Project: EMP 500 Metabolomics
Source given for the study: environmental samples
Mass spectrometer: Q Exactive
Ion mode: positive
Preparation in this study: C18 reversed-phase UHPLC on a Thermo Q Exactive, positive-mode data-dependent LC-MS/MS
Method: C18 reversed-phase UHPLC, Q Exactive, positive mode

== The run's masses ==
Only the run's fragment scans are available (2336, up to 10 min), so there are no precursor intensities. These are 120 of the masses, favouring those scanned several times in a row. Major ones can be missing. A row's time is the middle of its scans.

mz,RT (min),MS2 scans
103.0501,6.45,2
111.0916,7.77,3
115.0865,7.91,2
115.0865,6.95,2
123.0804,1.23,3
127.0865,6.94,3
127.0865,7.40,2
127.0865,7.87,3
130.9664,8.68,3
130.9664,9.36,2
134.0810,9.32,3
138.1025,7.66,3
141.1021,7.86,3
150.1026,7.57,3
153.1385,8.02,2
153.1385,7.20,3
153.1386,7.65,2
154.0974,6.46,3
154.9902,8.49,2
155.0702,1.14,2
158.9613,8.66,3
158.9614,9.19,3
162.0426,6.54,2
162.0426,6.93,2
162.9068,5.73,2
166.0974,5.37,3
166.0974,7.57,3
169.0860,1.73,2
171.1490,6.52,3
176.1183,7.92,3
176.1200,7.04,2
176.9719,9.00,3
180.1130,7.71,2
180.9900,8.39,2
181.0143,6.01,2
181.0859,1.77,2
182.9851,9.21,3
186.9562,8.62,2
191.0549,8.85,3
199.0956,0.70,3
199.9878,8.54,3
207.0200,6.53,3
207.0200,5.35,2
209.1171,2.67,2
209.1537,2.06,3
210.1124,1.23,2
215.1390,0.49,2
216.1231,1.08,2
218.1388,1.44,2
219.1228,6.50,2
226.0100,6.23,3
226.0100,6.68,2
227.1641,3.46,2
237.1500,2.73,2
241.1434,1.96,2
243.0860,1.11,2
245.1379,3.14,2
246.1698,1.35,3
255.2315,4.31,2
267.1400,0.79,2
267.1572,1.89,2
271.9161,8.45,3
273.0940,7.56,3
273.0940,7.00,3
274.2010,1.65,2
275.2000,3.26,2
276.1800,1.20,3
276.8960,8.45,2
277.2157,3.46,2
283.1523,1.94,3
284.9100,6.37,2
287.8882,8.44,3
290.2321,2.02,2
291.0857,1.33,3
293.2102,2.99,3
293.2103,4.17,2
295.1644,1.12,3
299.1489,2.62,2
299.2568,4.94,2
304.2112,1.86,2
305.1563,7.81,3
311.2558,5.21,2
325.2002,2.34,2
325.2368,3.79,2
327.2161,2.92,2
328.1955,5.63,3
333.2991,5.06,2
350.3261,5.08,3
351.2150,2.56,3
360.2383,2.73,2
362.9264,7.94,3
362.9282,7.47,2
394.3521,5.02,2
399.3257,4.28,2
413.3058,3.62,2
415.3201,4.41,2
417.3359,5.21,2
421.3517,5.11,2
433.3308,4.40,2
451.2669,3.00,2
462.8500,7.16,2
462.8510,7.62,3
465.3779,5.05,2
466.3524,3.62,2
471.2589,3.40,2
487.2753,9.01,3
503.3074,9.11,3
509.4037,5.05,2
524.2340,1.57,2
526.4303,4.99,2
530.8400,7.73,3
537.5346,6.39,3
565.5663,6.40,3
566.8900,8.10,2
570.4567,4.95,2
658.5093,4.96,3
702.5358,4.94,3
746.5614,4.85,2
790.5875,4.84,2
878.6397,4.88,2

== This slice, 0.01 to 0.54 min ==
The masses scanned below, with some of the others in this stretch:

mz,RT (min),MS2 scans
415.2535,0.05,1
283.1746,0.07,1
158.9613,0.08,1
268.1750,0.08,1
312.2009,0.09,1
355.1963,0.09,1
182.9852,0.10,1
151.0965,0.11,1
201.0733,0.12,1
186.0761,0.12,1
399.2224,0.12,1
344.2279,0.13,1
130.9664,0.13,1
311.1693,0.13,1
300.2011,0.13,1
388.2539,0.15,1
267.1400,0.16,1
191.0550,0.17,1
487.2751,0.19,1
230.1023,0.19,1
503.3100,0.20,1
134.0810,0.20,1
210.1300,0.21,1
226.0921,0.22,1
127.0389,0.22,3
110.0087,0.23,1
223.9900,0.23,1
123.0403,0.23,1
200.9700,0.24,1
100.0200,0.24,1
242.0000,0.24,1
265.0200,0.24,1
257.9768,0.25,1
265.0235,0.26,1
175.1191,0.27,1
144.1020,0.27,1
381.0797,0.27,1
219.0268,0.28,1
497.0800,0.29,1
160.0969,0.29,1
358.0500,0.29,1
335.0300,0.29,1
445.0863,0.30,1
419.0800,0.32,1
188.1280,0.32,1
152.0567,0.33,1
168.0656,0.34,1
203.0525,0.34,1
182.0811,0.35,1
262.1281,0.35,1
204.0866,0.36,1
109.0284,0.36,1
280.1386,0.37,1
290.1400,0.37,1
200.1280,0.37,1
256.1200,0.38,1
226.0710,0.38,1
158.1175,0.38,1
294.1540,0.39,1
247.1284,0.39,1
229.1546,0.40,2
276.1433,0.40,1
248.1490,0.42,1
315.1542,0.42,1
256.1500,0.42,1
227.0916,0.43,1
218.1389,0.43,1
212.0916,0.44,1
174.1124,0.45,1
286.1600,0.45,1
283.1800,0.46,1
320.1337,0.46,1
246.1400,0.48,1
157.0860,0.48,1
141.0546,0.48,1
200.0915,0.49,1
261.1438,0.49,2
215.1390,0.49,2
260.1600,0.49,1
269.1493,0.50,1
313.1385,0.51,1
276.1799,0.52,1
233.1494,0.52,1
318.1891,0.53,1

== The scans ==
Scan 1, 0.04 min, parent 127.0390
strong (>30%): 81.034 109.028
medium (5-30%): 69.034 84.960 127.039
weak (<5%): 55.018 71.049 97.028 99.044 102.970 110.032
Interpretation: Ion formula C6H7O3+; adduct and structure open. Confidence 1.00.
Annotated peaks:
- 127.039 C6H7O3+ (precursor)
- 109.028 C6H5O2+ (loss of H2O)
- 81.034 C5H5O+ (loss of CH2O2)
- 69.034 C4H5O+ (loss of C2H2O2)

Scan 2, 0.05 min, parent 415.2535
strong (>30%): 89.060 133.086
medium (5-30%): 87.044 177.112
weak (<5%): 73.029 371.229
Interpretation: Tentative: Nonaethylene glycol (C18H38O10, [M+H]+), OCCOCCOCCOCCOCCOCCOCCOCCOCCO, or a close isomer.
Annotated peaks:
- 371.229 C16H35O9+ (loss of C2H4O)
- 177.112 C8H17O4+
- 133.086 C6H13O3+
- 89.060 C4H9O2+
- 87.044 C4H7O2+

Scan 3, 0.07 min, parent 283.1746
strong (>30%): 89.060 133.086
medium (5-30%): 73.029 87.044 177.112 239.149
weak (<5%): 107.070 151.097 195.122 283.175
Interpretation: Neutral formula C12H26O7 ([M+H]+); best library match Hexaethylene glycol, SMILES OCCOCCOCCOCCOCCOCCO.
Annotated peaks:
- 283.175 C12H27O7+ (precursor)
- 239.149 C10H23O6+ (loss of C2H4O)
- 195.122 C8H19O5+ (loss of C4H8O2)
- 177.112 C8H17O4+ (loss of C4H10O3)
- 151.097 C6H15O4+ (loss of C6H12O3)
- 133.086 C6H13O3+ (loss of C6H14O4)
- 89.060 C4H9O2+ (loss of C8H18O5)
- 87.044 C4H7O2+

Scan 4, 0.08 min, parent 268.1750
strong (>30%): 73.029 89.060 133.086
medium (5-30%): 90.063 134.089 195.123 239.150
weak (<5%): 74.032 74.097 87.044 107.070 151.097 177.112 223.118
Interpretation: Likely formula C11H22O6 ([M+NH4]+, ion C11H26NO6+). Confidence 0.99.
Ranked candidates for C11H22O6 [M+NH4]+:
- CCOCCOCCOCCOCCOC=O (in silico), p=0.10
- 3-[2-[2-[2-(2-hydroxyethoxy)ethoxy]ethoxy]ethoxy]propanal, O=CCCOCCOCCOCCOCCO, p=0.09
- 2-[2-[2-[2-(oxiran-2-ylmethoxy)ethoxy]ethoxy]ethoxy]ethanol, OCCOCCOCCOCCOCC1CO1, p=0.04
- not listed, p=0.77
Annotated peaks:
- 239.150 C10H23O6+ (loss of CH3N)
- 195.123 C8H19O5+ (loss of C3H7NO)
- 133.086 C6H13O3+ (loss of C5H13NO3)
- 89.060 C4H9O2+ (loss of C7H17NO4)
- 73.029 C3H5O2+

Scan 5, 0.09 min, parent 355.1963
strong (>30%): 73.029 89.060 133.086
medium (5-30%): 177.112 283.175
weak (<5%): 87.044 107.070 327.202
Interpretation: Likely formula C15H30O9 ([M+H]+, ion C15H31O9+). Confidence 0.98.
Ranked candidates for C15H30O9 [M+H]+:
- O=COCCOCCOCCOCCOCCOCCOCCO (in silico), p=0.22
- not listed, p=0.78
Annotated peaks:
- 327.202 C14H31O8+ (loss of CO)
- 283.175 C12H27O7+ (loss of C3H4O2)
- 177.112 C8H17O4+ (loss of C7H14O5)
- 133.086 C6H13O3+
- 89.060 C4H9O2+
- 73.029 C3H5O2+

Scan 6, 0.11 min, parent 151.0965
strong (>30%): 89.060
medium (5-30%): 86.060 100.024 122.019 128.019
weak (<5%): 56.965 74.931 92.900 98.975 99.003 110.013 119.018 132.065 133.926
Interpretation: Likely formula C6H14O4 ([M+H]+, ion C6H15O4+). Confidence 0.96.
Ranked candidates for C6H14O4 [M+H]+:
- Triethylene glycol, OCCOCCOCCO, p=0.56
- not listed, p=0.44
Annotated peaks:
- 89.060 C4H9O2+ (loss of C2H6O2)

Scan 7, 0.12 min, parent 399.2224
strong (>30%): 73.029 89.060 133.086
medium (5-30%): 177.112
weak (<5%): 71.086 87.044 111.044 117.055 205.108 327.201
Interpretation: Likely formula C17H34O10 ([M+H]+, ion C17H35O10+). Confidence 0.93.
Ranked candidates for C17H34O10 [M+H]+:
- O=COCCOCCOCCOCCOCCOCCOCCOCCO (in silico), p=0.17
- O=C(O)CCOCCOCCOCCOCCOCCOCCOCCO, p=0.15
- not listed, p=0.68
Annotated peaks:
- 327.201 C14H31O8+ (loss of C3H4O2)
- 177.112 C8H17O4+
- 133.086 C6H13O3+
- 117.055 C5H9O3+
- 89.060 C4H9O2+
- 87.044 C4H7O2+
- 73.029 C3H5O2+
- 71.086 C5H11+

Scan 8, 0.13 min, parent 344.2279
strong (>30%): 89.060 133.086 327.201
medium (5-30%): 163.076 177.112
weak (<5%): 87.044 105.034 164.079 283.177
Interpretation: [M+NH4]+ of C14H30O8: heptaethylene glycol, OCCOCCOCCOCCOCCOCCOCCO. Confidence 0.96.
Ranked candidates for C14H30O8 [M+NH4]+:
- heptaethylene glycol, OCCOCCOCCOCCOCCOCCOCCO, p=0.96
- not listed, p=0.04
Annotated peaks:
- 327.201 C14H31O8+ (loss of NH3)
- 177.112 C8H17O4+
- 163.076 C10H11O2+
- 133.086 C6H13O3+
- 105.034 C7H5O+
- 89.060 C4H9O2+
- 87.044 C4H7O2+

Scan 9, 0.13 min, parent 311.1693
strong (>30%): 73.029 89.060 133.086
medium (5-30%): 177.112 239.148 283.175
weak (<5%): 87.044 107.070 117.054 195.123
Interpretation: Likely formula C13H26O8 ([M+H]+, ion C13H27O8+). Confidence 0.98.
Ranked candidates for C13H26O8 [M+H]+:
- O=COCCOCCOCCOCCOCCOCCO, p=0.58
- O=C(O)CCOCCOCCOCCOCCOCCO, p=0.03
- not listed, p=0.39
Annotated peaks:
- 283.175 C12H27O7+ (loss of CO)
- 239.148 C10H23O6+ (loss of C3H4O2)
- 177.112 C8H17O4+ (loss of C5H10O4)
- 133.086 C6H13O3+ (loss of C7H14O5)
- 89.060 C4H9O2+
- 73.029 C3H5O2+

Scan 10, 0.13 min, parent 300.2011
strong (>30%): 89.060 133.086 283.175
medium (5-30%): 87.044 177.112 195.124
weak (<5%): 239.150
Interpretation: [M+NH4]+ of C12H26O7: Hexaethylene glycol, OCCOCCOCCOCCOCCOCCO. Confidence 0.95.
Ranked candidates for C12H26O7 [M+NH4]+:
- Hexaethylene glycol, OCCOCCOCCOCCOCCOCCO, p=0.95
- not listed, p=0.05
Annotated peaks:
- 283.175 C12H27O7+ (loss of NH3)
- 239.150 C10H23O6+ (loss of C2H7NO)
- 195.124 C8H19O5+ (loss of C4H11NO2)
- 133.086 C6H13O3+
- 89.060 C4H9O2+
- 87.044 C4H7O2+

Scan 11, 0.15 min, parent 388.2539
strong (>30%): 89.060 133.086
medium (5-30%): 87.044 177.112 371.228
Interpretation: [M+NH4]+ of C16H34O9: Octaethylene glycol, OCCOCCOCCOCCOCCOCCOCCOCCO. Confidence 0.91. Likely class: Organooxygen compounds.
Ranked candidates for C16H34O9 [M+NH4]+:
- Octaethylene glycol, OCCOCCOCCOCCOCCOCCOCCOCCO, p=0.91
- not listed, p=0.09
Annotated peaks:
- 371.228 C16H35O9+ (loss of NH3)
- 177.112 C8H17O4+
- 133.086 C6H13O3+
- 89.060 C4H9O2+
- 87.044 C4H7O2+

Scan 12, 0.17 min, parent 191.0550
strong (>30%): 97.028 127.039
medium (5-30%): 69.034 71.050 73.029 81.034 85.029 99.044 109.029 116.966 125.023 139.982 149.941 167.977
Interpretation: Ion formula C7H11O6+; adduct and structure open. Confidence 0.99.
Annotated peaks:
- 127.039 C6H7O3+ (loss of CH2O2 + H2O)
- 125.023 C6H5O3+
- 109.029 C6H5O2+
- 99.044 C5H7O2+ (loss of C2H4O4)
- 97.028 C5H5O2+ (loss of C2H6O4)
- 85.029 C4H5O2+ (loss of C3H6O4)
- 81.034 C5H5O+ (loss of C2H6O5)
- 73.029 C3H5O2+ (loss of C4H6O4)
- 71.050 C4H7O+ (loss of C3H4O5)
- 69.034 C4H5O+ (loss of C3H6O5)

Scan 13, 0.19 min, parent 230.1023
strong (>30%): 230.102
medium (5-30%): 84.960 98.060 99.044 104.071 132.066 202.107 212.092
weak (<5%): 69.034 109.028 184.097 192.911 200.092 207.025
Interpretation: Ion formula C10H16NO5+; adduct and structure open. Confidence 0.99.
Annotated peaks:
- 230.102 C10H16NO5+ (precursor)
- 212.092 C10H14NO4+ (loss of H2O)
- 202.107 C9H16NO4+ (loss of CO)
- 200.092 C9H14NO4+ (loss of CH2O)
- 184.097 C9H14NO3+ (loss of CH2O2)
- 132.066 C5H10NO3+ (loss of C5H6O2)
- 109.028 C6H5O2+ (loss of C4H11NO3)
- 104.071 C4H10NO2+ (loss of C6H6O3)
- 99.044 C5H7O2+ (loss of C5H9NO3)
- 98.060 C5H8NO+ (loss of C5H8O4)
- 69.034 C4H5O+ (loss of C6H11NO4)

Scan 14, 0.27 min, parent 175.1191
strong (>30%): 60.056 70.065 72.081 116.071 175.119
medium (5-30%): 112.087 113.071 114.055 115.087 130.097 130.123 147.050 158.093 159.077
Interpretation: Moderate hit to Arginine, NC(CCCNC(=N)N)C(=O)O; C6H14N4O2 as [M+H]+. The formula is firmer than the structure.
Annotated peaks:
- 175.119 C6H15N4O2+ (precursor)
- 158.093 C6H12N3O2+ (loss of NH3)
- 130.097 C5H12N3O+ (loss of CH3NO)
- 116.071 C5H10NO2+ (loss of CH5N3)
- 115.087 C5H11N2O+ (loss of CH4N2O)
- 113.071 C5H9N2O+ (loss of CH6N2O)
- 112.087 C5H10N3+ (loss of CH5NO2)
- 72.081 C4H10N+ (loss of C2H5N3O2)
- 70.065 C4H8N+ (loss of C2H7N3O2)

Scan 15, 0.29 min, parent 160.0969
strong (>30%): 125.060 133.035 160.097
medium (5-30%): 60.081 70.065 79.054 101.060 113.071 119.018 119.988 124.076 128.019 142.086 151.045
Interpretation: Ion formula C7H14NO3+; adduct and structure open. Confidence 0.98.
Annotated peaks:
- 160.097 C7H14NO3+ (precursor)
- 142.086 C7H12NO2+ (loss of H2O)
- 125.060 C7H9O2+ (loss of H2O + NH3)
- 124.076 C7H10NO+ (loss of 2 H2O)
- 101.060 C5H9O2+ (loss of C2H5NO)
- 79.054 C6H7+
- 70.065 C4H8N+ (loss of C3H6O3)
- 60.081 C3H10N+ (loss of C4H4O3)

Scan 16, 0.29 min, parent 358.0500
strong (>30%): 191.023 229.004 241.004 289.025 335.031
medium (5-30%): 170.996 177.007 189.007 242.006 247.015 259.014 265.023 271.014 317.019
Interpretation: Likely metal adduct ion. Confidence 0.56.

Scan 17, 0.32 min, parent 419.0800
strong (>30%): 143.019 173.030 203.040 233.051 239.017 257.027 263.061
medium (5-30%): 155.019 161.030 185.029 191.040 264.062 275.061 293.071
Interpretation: Precursor loses C6H10O5 to 257.027, C6H12O6 to 239.017. Formula: undetermined. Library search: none.

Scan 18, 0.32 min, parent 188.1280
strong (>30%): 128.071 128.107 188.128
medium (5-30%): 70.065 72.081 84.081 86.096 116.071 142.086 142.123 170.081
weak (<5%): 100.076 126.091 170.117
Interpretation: Likely formula C9H17NO3 ([M+H]+, ion C9H18NO3+). Confidence 0.77.
Annotated peaks:
- 188.128 C9H18NO3+ (precursor)
- 170.117 C9H16NO2+ (loss of H2O)
- 142.123 C8H16NO+ (loss of CH2O2)
- 142.086 C7H12NO2+ (loss of C2H6O)
- 128.107 C7H14NO+ (loss of C2H4O2)
- 128.071 C6H10NO2+ (loss of C3H8O)
- 126.091 C7H12NO+ (loss of C2H6O2)
- 116.071 C5H10NO2+ (loss of C4H8O)
- 100.076 C5H10NO+ (loss of C4H8O2)
- 86.096 C5H12N+ (loss of C4H6O3)
- 84.081 C5H10N+ (loss of C4H8O3)
- 72.081 C4H10N+ (loss of C5H8O3)
- 70.065 C4H8N+ (loss of C5H10O3)

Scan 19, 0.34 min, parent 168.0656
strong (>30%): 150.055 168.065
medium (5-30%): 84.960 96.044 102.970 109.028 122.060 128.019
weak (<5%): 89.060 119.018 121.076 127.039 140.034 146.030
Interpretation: Likely formula C8H9NO3 ([M+H]+, ion C8H10NO3+). Confidence 0.92.
Ranked candidates for C8H9NO3 [M+H]+:
- Pyridoxal, Cc1ncc(CO)c(C=O)c1O, p=0.30
- 3-(5-hydroxy-2-pyridinyl)propanoic acid, O=C(O)CCc1ccc(O)cn1, p=0.06
- 3-(3-hydroxy-2-pyridinyl)propanoic acid, O=C(O)CCc1ncccc1O, p=0.06
- not listed, p=0.58
Annotated peaks:
- 168.065 C8H10NO3+ (precursor)
- 150.055 C8H8NO2+ (loss of H2O)
- 140.034 C6H6NO3+ (loss of C2H4)
- 127.039 C6H7O3+ (loss of C2H3N)
- 122.060 C7H8NO+ (loss of CH2O2)
- 109.028 C6H5O2+ (loss of C2H5NO)
- 96.044 C5H6NO+ (loss of C3H4O2)

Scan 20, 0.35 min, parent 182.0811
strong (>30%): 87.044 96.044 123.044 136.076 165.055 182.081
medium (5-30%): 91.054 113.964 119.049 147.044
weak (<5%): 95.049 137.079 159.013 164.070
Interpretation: Tentative: Tyrosine (C9H11NO3, [M+H]+), NC(Cc1ccc(O)cc1)C(=O)O, or a close isomer.
Annotated peaks:
- 182.081 C9H12NO3+ (precursor)
- 165.055 C9H9O3+ (loss of NH3)
- 147.044 C9H7O2+ (loss of H2O + NH3)
- 136.076 C8H10NO+ (loss of CH2O2)
- 123.044 C7H7O2+ (loss of C2H5NO)
- 119.049 C8H7O+ (loss of CH5NO2)
- 95.049 C6H7O+ (loss of C3H5NO2)
- 91.054 C7H7+ (loss of C2H5NO3)

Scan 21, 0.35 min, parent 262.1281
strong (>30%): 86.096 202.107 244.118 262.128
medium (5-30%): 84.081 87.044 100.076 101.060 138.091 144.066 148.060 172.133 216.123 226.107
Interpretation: Ion formula C11H20NO6+; adduct and structure open. Confidence 0.99.
Annotated peaks:
- 262.128 C11H20NO6+ (precursor)
- 244.118 C11H18NO5+ (loss of H2O)
- 226.107 C11H16NO4+ (loss of 2 H2O)
- 216.123 C10H18NO4+ (loss of CH2O2)
- 202.107 C9H16NO4+ (loss of C2H4O2)
- 172.133 C9H18NO2+ (loss of C2H2O4)
- 148.060 C5H10NO4+ (loss of C6H10O2)
- 144.066 C6H10NO3+ (loss of C5H10O3)
- 138.091 C8H12NO+ (loss of C3H8O5)
- 101.060 C5H9O2+ (loss of C6H11NO4)
- 100.076 C5H10NO+ (loss of C6H10O5)
- 87.044 C4H7O2+ (loss of C7H13NO4)
- 86.096 C5H12N+ (loss of C6H8O6)
- 84.081 C5H10N+ (loss of C6H10O6)

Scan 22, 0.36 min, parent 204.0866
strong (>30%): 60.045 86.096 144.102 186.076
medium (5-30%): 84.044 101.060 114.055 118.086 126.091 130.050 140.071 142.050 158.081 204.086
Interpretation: Ion formula C8H14NO5+; adduct and structure open. Confidence 0.99.
Annotated peaks:
- 204.086 C8H14NO5+ (precursor)
- 186.076 C8H12NO4+ (loss of H2O)
- 158.081 C7H12NO3+ (loss of CH2O2)
- 142.050 C6H8NO3+ (loss of C2H6O2)
- 140.071 C7H10NO2+ (loss of CH2O2 + H2O)
- 130.050 C5H8NO3+ (loss of C3H6O2)
- 126.091 C7H12NO+ (loss of CH2O4)
- 118.086 C5H12NO2+ (loss of C3H2O3)
- 114.055 C5H8NO2+ (loss of C3H6O3)
- 101.060 C5H9O2+ (loss of C3H5NO3)
- 86.096 C5H12N+ (loss of C3H2O5)
- 84.044 C4H6NO+ (loss of C4H8O4)
- 60.045 C2H6NO+ (loss of C6H8O4)

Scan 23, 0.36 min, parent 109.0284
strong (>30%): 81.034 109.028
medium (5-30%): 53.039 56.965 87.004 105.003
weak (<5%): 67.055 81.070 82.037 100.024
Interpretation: Ion formula C6H5O2+; adduct and structure open. Confidence 1.00.
Ranked candidates:
- 1,4-benzoquinone, O=C1C=CC(=O)C=C1 as [M+H]+, p=0.27
- 5-Hydroxymethyl-2-furancarboxaldehyde, O=Cc1ccc(CO)o1 as [M+H-H2O]+, p=0.10
- 1,2-Benzoquinone, O=C1C=CC=CC1=O as [M+H]+, p=0.06
- not listed, p=0.57
Annotated peaks:
- 109.028 C6H5O2+ (precursor)
- 81.034 C5H5O+ (loss of CO)
- 53.039 C4H5+ (loss of C2O2)

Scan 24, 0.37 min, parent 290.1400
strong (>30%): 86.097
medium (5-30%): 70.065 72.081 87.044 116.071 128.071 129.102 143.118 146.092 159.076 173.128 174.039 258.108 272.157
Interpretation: Low-mass fragments fit 116.071 C5H10NO2+, 87.044 C4H7O2+, 86.097 C5H12N+, 72.081 C4H10N+, 70.065 C4H8N+. Formula: undetermined. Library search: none.

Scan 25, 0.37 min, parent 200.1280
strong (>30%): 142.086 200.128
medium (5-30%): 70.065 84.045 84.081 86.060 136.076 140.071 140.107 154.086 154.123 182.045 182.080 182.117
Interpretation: Ion formula C10H18NO3+; adduct and structure open. Confidence 0.99.
Annotated peaks:
- 200.128 C10H18NO3+ (precursor)
- 182.117 C10H16NO2+ (loss of H2O)
- 154.123 C9H16NO+ (loss of CH2O2)
- 154.086 C8H12NO2+ (loss of C2H6O)
- 142.086 C7H12NO2+ (loss of C3H6O)
- 140.107 C8H14NO+ (loss of C2H4O2)
- 140.071 C7H10NO2+ (loss of C3H8O)
- 136.076 C8H10NO+
- 86.060 C4H8NO+ (loss of C6H10O2)
- 84.081 C5H10N+ (loss of C5H8O3)
- 84.045 C4H6NO+ (loss of C6H12O2)
- 70.065 C4H8N+ (loss of C6H10O3)

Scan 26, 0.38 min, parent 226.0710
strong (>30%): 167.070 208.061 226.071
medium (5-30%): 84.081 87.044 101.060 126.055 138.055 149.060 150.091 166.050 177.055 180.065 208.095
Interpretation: Likely formula C10H11NO5 ([M+H]+, ion C10H12NO5+). Confidence 0.93.
Annotated peaks:
- 226.071 C10H12NO5+ (precursor)
- 208.061 C10H10NO4+ (loss of H2O)
- 180.065 C9H10NO3+ (loss of CH2O2)
- 167.070 C9H11O3+ (loss of CHNO2)
- 166.050 C8H8NO3+ (loss of C2H4O2)
- 149.060 C9H9O2+ (loss of CH3NO3)
- 138.055 C7H8NO2+ (loss of C3H4O3)
- 126.055 C6H8NO2+ (loss of C4H4O3)
- 101.060 C5H9O2+ (loss of C5H3NO3)
- 87.044 C4H7O2+ (loss of C6H5NO3)

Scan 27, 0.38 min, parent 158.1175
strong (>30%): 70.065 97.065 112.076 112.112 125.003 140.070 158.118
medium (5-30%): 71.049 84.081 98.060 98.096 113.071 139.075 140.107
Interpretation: Ion formula C8H16NO2+; adduct and structure open. Confidence 0.99.
Annotated peaks:
- 158.118 C8H16NO2+ (precursor)
- 140.107 C8H14NO+ (loss of H2O)
- 112.112 C7H14N+ (loss of CH2O2)
- 112.076 C6H10NO+ (loss of C2H6O)
- 98.096 C6H12N+ (loss of C2H4O2)
- 98.060 C5H8NO+ (loss of C3H8O)
- 97.065 C6H9O+ (loss of C2H7NO)
- 84.081 C5H10N+ (loss of C3H6O2)
- 71.049 C4H7O+ (loss of C4H9NO)
- 70.065 C4H8N+ (loss of C4H8O2)

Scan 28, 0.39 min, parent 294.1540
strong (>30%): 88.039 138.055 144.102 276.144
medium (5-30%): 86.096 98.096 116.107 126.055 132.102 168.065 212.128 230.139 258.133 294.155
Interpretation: Likely formula C12H23NO7 ([M+H]+, ion C12H24NO7+). Confidence 0.98.
Annotated peaks:
- 294.155 C12H24NO7+ (precursor)
- 276.144 C12H22NO6+ (loss of H2O)
- 258.133 C12H20NO5+ (loss of 2 H2O)
- 230.139 C11H20NO4+ (loss of CH2O2 + H2O)
- 212.128 C11H18NO3+
- 144.102 C7H14NO2+ (loss of C5H10O5)
- 138.055 C7H8NO2+
- 132.102 C6H14NO2+ (loss of C6H10O5)
- 126.055 C6H8NO2+
- 116.107 C6H14NO+ (loss of C6H10O6)
- 98.096 C6H12N+ (loss of C6H12O7)
- 88.039 C3H6NO2+
- 86.096 C5H12N+

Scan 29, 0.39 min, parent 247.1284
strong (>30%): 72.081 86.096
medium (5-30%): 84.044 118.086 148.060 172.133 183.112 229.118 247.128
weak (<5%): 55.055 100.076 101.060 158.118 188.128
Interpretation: Likely formula C10H18N2O5 ([M+H]+, ion C10H19N2O5+). Confidence 0.94.
Ranked candidates for C10H18N2O5 [M+H]+:
- H-glu-val-oh, CC(C)C(NC(=O)C(N)CCC(=O)O)C(=O)O, p=0.49
- gamma-glutamylvaline, CC(C)C(NC(=O)CCC(N)C(=O)O)C(=O)O, p=0.09
- not listed, p=0.42
Annotated peaks:
- 247.128 C10H19N2O5+ (precursor)
- 229.118 C10H17N2O4+ (loss of H2O)
- 188.128 C9H18NO3+ (loss of CHNO2)
- 183.112 C9H15N2O2+ (loss of CH2O2 + H2O)
- 172.133 C9H18NO2+ (loss of CHNO3)
- 148.060 C5H10NO4+ (loss of C5H9NO)
- 118.086 C5H12NO2+ (loss of C5H7NO3)
- 101.060 C5H9O2+ (loss of C5H10N2O3)
- 100.076 C5H10NO+ (loss of C5H9NO4)
- 86.096 C5H12N+ (loss of C5H7NO5)
- 84.044 C4H6NO+ (loss of C6H13NO4)
- 72.081 C4H10N+ (loss of C6H9NO5)

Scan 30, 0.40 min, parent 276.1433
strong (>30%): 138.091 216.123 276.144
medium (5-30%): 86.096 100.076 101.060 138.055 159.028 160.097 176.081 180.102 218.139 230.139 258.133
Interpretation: Ion formula C12H22NO6+; adduct and structure open. Confidence 0.98.
Annotated peaks:
- 276.144 C12H22NO6+ (precursor)
- 258.133 C12H20NO5+ (loss of H2O)
- 230.139 C11H20NO4+ (loss of CH2O2)
- 218.139 C10H20NO4+ (loss of C2H2O2)
- 216.123 C10H18NO4+ (loss of C2H4O2)
- 180.102 C10H14NO2+
- 160.097 C7H14NO3+ (loss of C5H8O3)
- 138.091 C8H12NO+ (loss of C4H10O5)
- 138.055 C7H8NO2+
- 101.060 C5H9O2+ (loss of C7H13NO4)
- 100.076 C5H10NO+ (loss of C7H12O5)
- 86.096 C5H12N+ (loss of C7H10O6)

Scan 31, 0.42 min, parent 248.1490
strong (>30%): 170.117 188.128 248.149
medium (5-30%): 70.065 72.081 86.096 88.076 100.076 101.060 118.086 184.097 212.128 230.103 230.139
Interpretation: Likely formula C11H21NO5 ([M+H]+, ion C11H22NO5+). Confidence 0.96.
Annotated peaks:
- 248.149 C11H22NO5+ (precursor)
- 230.139 C11H20NO4+ (loss of H2O)
- 212.128 C11H18NO3+ (loss of 2 H2O)
- 188.128 C9H18NO3+ (loss of C2H4O2)
- 184.097 C9H14NO3+
- 170.117 C9H16NO2+ (loss of C2H6O3)
- 118.086 C5H12NO2+ (loss of C6H10O3)
- 101.060 C5H9O2+ (loss of C6H13NO3)
- 100.076 C5H10NO+ (loss of C6H12O4)
- 88.076 C4H10NO+ (loss of C7H12O4)
- 86.096 C5H12N+ (loss of C6H10O5)
- 72.081 C4H10N+ (loss of C7H12O5)
- 70.065 C4H8N+ (loss of C7H14O5)

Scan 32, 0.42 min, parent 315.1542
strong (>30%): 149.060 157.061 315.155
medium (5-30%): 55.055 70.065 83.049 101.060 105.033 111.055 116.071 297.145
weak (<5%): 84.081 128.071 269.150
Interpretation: Likely formula C14H22N2O6 ([M+H]+, ion C14H23N2O6+). Confidence 0.74.
Annotated peaks:
- 315.155 C14H23N2O6+ (precursor)
- 297.145 C14H21N2O5+ (loss of H2O)
- 269.150 C13H21N2O4+ (loss of CH2O2)
- 157.061 C6H9N2O3+ (loss of C8H14O3)
- 149.060 C9H9O2+ (loss of C5H14N2O4)
- 128.071 C6H10NO2+ (loss of C8H13NO4)
- 116.071 C5H10NO2+ (loss of C9H13NO4)
- 111.055 C5H7N2O+
- 105.033 C7H5O+
- 101.060 C5H9O2+
- 84.081 C5H10N+
- 83.049 C5H7O+
- 70.065 C4H8N+
- 55.055 C4H7+

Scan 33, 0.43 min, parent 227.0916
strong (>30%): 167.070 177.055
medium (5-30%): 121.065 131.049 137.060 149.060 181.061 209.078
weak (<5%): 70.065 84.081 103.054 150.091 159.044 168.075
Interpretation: Likely formula C11H14O5 ([M+H]+, ion C11H15O5+). Confidence 0.97.
Annotated peaks:
- 177.055 C10H9O3+
- 167.070 C9H11O3+ (loss of C2H4O2)
- 159.044 C10H7O2+
- 149.060 C9H9O2+ (loss of C2H6O3)
- 137.060 C8H9O2+ (loss of C3H6O3)
- 131.049 C9H7O+
- 121.065 C8H9O+ (loss of C3H6O4)

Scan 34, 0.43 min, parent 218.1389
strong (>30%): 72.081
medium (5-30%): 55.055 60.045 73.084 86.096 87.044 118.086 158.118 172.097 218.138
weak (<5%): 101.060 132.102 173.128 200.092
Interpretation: Ion formula C10H20NO4+; adduct and structure open. Confidence 1.00.
Annotated peaks:
- 218.138 C10H20NO4+ (precursor)
- 172.097 C8H14NO3+ (loss of C2H6O)
- 158.118 C8H16NO2+ (loss of C2H4O2)
- 132.102 C6H14NO2+ (loss of C4H6O2)
- 118.086 C5H12NO2+ (loss of C5H8O2)
- 101.060 C5H9O2+ (loss of C5H11NO2)
- 87.044 C4H7O2+ (loss of C6H13NO2)
- 86.096 C5H12N+ (loss of C5H8O4)
- 72.081 C4H10N+ (loss of C6H10O4)
- 60.045 C2H6NO+ (loss of C8H14O3)
- 55.055 C4H7+ (loss of C6H13NO4)

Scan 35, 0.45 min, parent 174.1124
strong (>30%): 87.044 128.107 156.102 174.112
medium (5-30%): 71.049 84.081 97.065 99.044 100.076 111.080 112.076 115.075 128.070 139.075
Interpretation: Ion formula C8H16NO3+; adduct and structure open. Confidence 1.00.
Annotated peaks:
- 174.112 C8H16NO3+ (precursor)
- 156.102 C8H14NO2+ (loss of H2O)
- 139.075 C8H11O2+ (loss of H2O + NH3)
- 128.107 C7H14NO+ (loss of CH2O2)
- 128.070 C6H10NO2+ (loss of C2H6O)
- 115.075 C6H11O2+ (loss of C2H5NO)
- 112.076 C6H10NO+ (loss of C2H6O2)
- 111.080 C7H11O+ (loss of CH5NO2)
- 100.076 C5H10NO+ (loss of C3H6O2)
- 99.044 C5H7O2+ (loss of C3H9NO)
- 97.065 C6H9O+ (loss of C2H7NO2)
- 87.044 C4H7O2+ (loss of C4H9NO)
- 84.081 C5H10N+ (loss of C3H6O3)
- 71.049 C4H7O+ (loss of C4H9NO2)

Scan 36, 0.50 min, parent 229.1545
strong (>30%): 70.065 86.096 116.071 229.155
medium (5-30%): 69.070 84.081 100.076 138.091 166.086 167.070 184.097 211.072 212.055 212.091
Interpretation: Likely formula C11H20N2O3 ([M+H]+, ion C11H21N2O3+). Confidence 0.99.
Ranked candidates for C11H20N2O3 [M+H]+:
- Leucylproline, CC(C)CC(N)C(=O)N1CCCC1C(=O)O, p=0.22
- H-Ile-Pro-OH, CCC(C)C(N)C(=O)N1CCCC1C(=O)O, p=0.13
- not listed, p=0.65
Annotated peaks:
- 229.155 C11H21N2O3+ (precursor)
- 184.097 C9H14NO3+ (loss of C2H7N)
- 166.086 C9H12NO2+
- 138.091 C8H12NO+ (loss of C3H9NO2)
- 116.071 C5H10NO2+ (loss of C6H11NO)
- 100.076 C5H10NO+ (loss of C6H11NO2)
- 86.096 C5H12N+ (loss of C6H9NO3)
- 84.081 C5H10N+ (loss of C6H11NO3)
- 70.065 C4H8N+ (loss of C7H13NO3)
- 69.070 C5H9+ (loss of C6H12N2O3)

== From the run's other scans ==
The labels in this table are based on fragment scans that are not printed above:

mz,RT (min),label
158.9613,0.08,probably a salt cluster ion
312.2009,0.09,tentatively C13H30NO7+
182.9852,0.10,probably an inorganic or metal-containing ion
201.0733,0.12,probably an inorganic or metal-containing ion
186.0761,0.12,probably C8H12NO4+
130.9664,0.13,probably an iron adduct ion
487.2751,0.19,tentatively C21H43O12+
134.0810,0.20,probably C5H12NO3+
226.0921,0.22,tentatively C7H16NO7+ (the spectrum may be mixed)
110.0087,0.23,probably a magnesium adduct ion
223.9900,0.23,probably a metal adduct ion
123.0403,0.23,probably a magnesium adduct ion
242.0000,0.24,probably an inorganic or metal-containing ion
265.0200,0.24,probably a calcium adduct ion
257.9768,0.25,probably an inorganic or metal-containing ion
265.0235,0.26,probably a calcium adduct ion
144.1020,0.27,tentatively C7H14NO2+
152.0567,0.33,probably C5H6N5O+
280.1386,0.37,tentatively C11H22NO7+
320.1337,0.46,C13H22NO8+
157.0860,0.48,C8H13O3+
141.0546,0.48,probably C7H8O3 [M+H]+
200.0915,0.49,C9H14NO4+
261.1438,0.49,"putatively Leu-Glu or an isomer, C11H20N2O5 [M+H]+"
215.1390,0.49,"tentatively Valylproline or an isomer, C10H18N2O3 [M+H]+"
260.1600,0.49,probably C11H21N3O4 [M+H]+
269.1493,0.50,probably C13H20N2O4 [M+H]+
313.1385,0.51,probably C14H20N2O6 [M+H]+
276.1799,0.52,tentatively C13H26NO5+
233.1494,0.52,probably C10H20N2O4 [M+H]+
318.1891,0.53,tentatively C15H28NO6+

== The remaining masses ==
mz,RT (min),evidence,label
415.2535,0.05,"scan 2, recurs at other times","tentatively Nonaethylene glycol or an isomer, C18H38O10 [M+H]+, usually a lab contaminant (perhaps background, or a peak's tail)"
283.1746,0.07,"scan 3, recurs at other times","putatively Hexaethylene glycol, C12H26O7 [M+H]+, usually a lab contaminant (perhaps background, or a peak's tail)"
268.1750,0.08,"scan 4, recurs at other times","probably C11H22O6 [M+NH4]+ (perhaps background, or a peak's tail)"
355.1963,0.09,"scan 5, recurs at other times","probably C15H30O9 [M+H]+ (perhaps background, or a peak's tail)"
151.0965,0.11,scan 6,probably C6H14O4 [M+H]+
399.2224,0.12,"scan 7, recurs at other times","probably C17H34O10 [M+H]+ (perhaps background, or a peak's tail)"
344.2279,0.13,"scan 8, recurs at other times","heptaethylene glycol, C14H30O8 [M+NH4]+, usually a lab contaminant (perhaps background, or a peak's tail)"
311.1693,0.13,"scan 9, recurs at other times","probably C13H26O8 [M+H]+ (perhaps background, or a peak's tail)"
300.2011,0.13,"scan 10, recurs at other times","Hexaethylene glycol, C12H26O7 [M+NH4]+, usually a lab contaminant (perhaps background, or a peak's tail)"
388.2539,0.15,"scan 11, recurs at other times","Octaethylene glycol, C16H34O9 [M+NH4]+, usually a lab contaminant (perhaps background, or a peak's tail)"
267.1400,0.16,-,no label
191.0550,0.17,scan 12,C7H11O6+
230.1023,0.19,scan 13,C10H16NO5+
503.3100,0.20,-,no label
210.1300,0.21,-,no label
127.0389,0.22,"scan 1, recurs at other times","C6H7O3+ (perhaps background, or a peak's tail)"
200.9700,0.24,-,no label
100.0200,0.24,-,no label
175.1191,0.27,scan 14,"tentatively Arginine or an isomer, C6H14N4O2 [M+H]+"
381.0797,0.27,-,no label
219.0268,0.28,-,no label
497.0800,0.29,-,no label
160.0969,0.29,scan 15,C7H14NO3+
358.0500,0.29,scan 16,probably a metal adduct ion
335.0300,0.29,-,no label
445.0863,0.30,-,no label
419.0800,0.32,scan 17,no label
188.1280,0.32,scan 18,probably C9H17NO3 [M+H]+
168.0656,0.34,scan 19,probably C8H9NO3 [M+H]+
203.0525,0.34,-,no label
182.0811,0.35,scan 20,"tentatively Tyrosine or an isomer, C9H11NO3 [M+H]+"
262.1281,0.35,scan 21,C11H20NO6+
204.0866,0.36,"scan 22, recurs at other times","C8H14NO5+ (perhaps background, or a peak's tail)"
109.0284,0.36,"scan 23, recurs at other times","C6H5O2+ (perhaps background, or a peak's tail)"
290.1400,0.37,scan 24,no label
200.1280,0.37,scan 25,C10H18NO3+
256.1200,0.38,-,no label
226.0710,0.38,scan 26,probably C10H11NO5 [M+H]+
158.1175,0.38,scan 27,C8H16NO2+
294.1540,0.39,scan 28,probably C12H23NO7 [M+H]+
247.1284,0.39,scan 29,probably C10H18N2O5 [M+H]+
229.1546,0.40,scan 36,probably C11H20N2O3 [M+H]+
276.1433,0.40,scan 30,C12H22NO6+
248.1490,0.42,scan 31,probably C11H21NO5 [M+H]+
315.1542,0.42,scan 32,probably C14H22N2O6 [M+H]+
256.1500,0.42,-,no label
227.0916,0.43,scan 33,probably C11H14O5 [M+H]+
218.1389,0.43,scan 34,C10H20NO4+
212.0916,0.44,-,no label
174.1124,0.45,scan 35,C8H16NO3+
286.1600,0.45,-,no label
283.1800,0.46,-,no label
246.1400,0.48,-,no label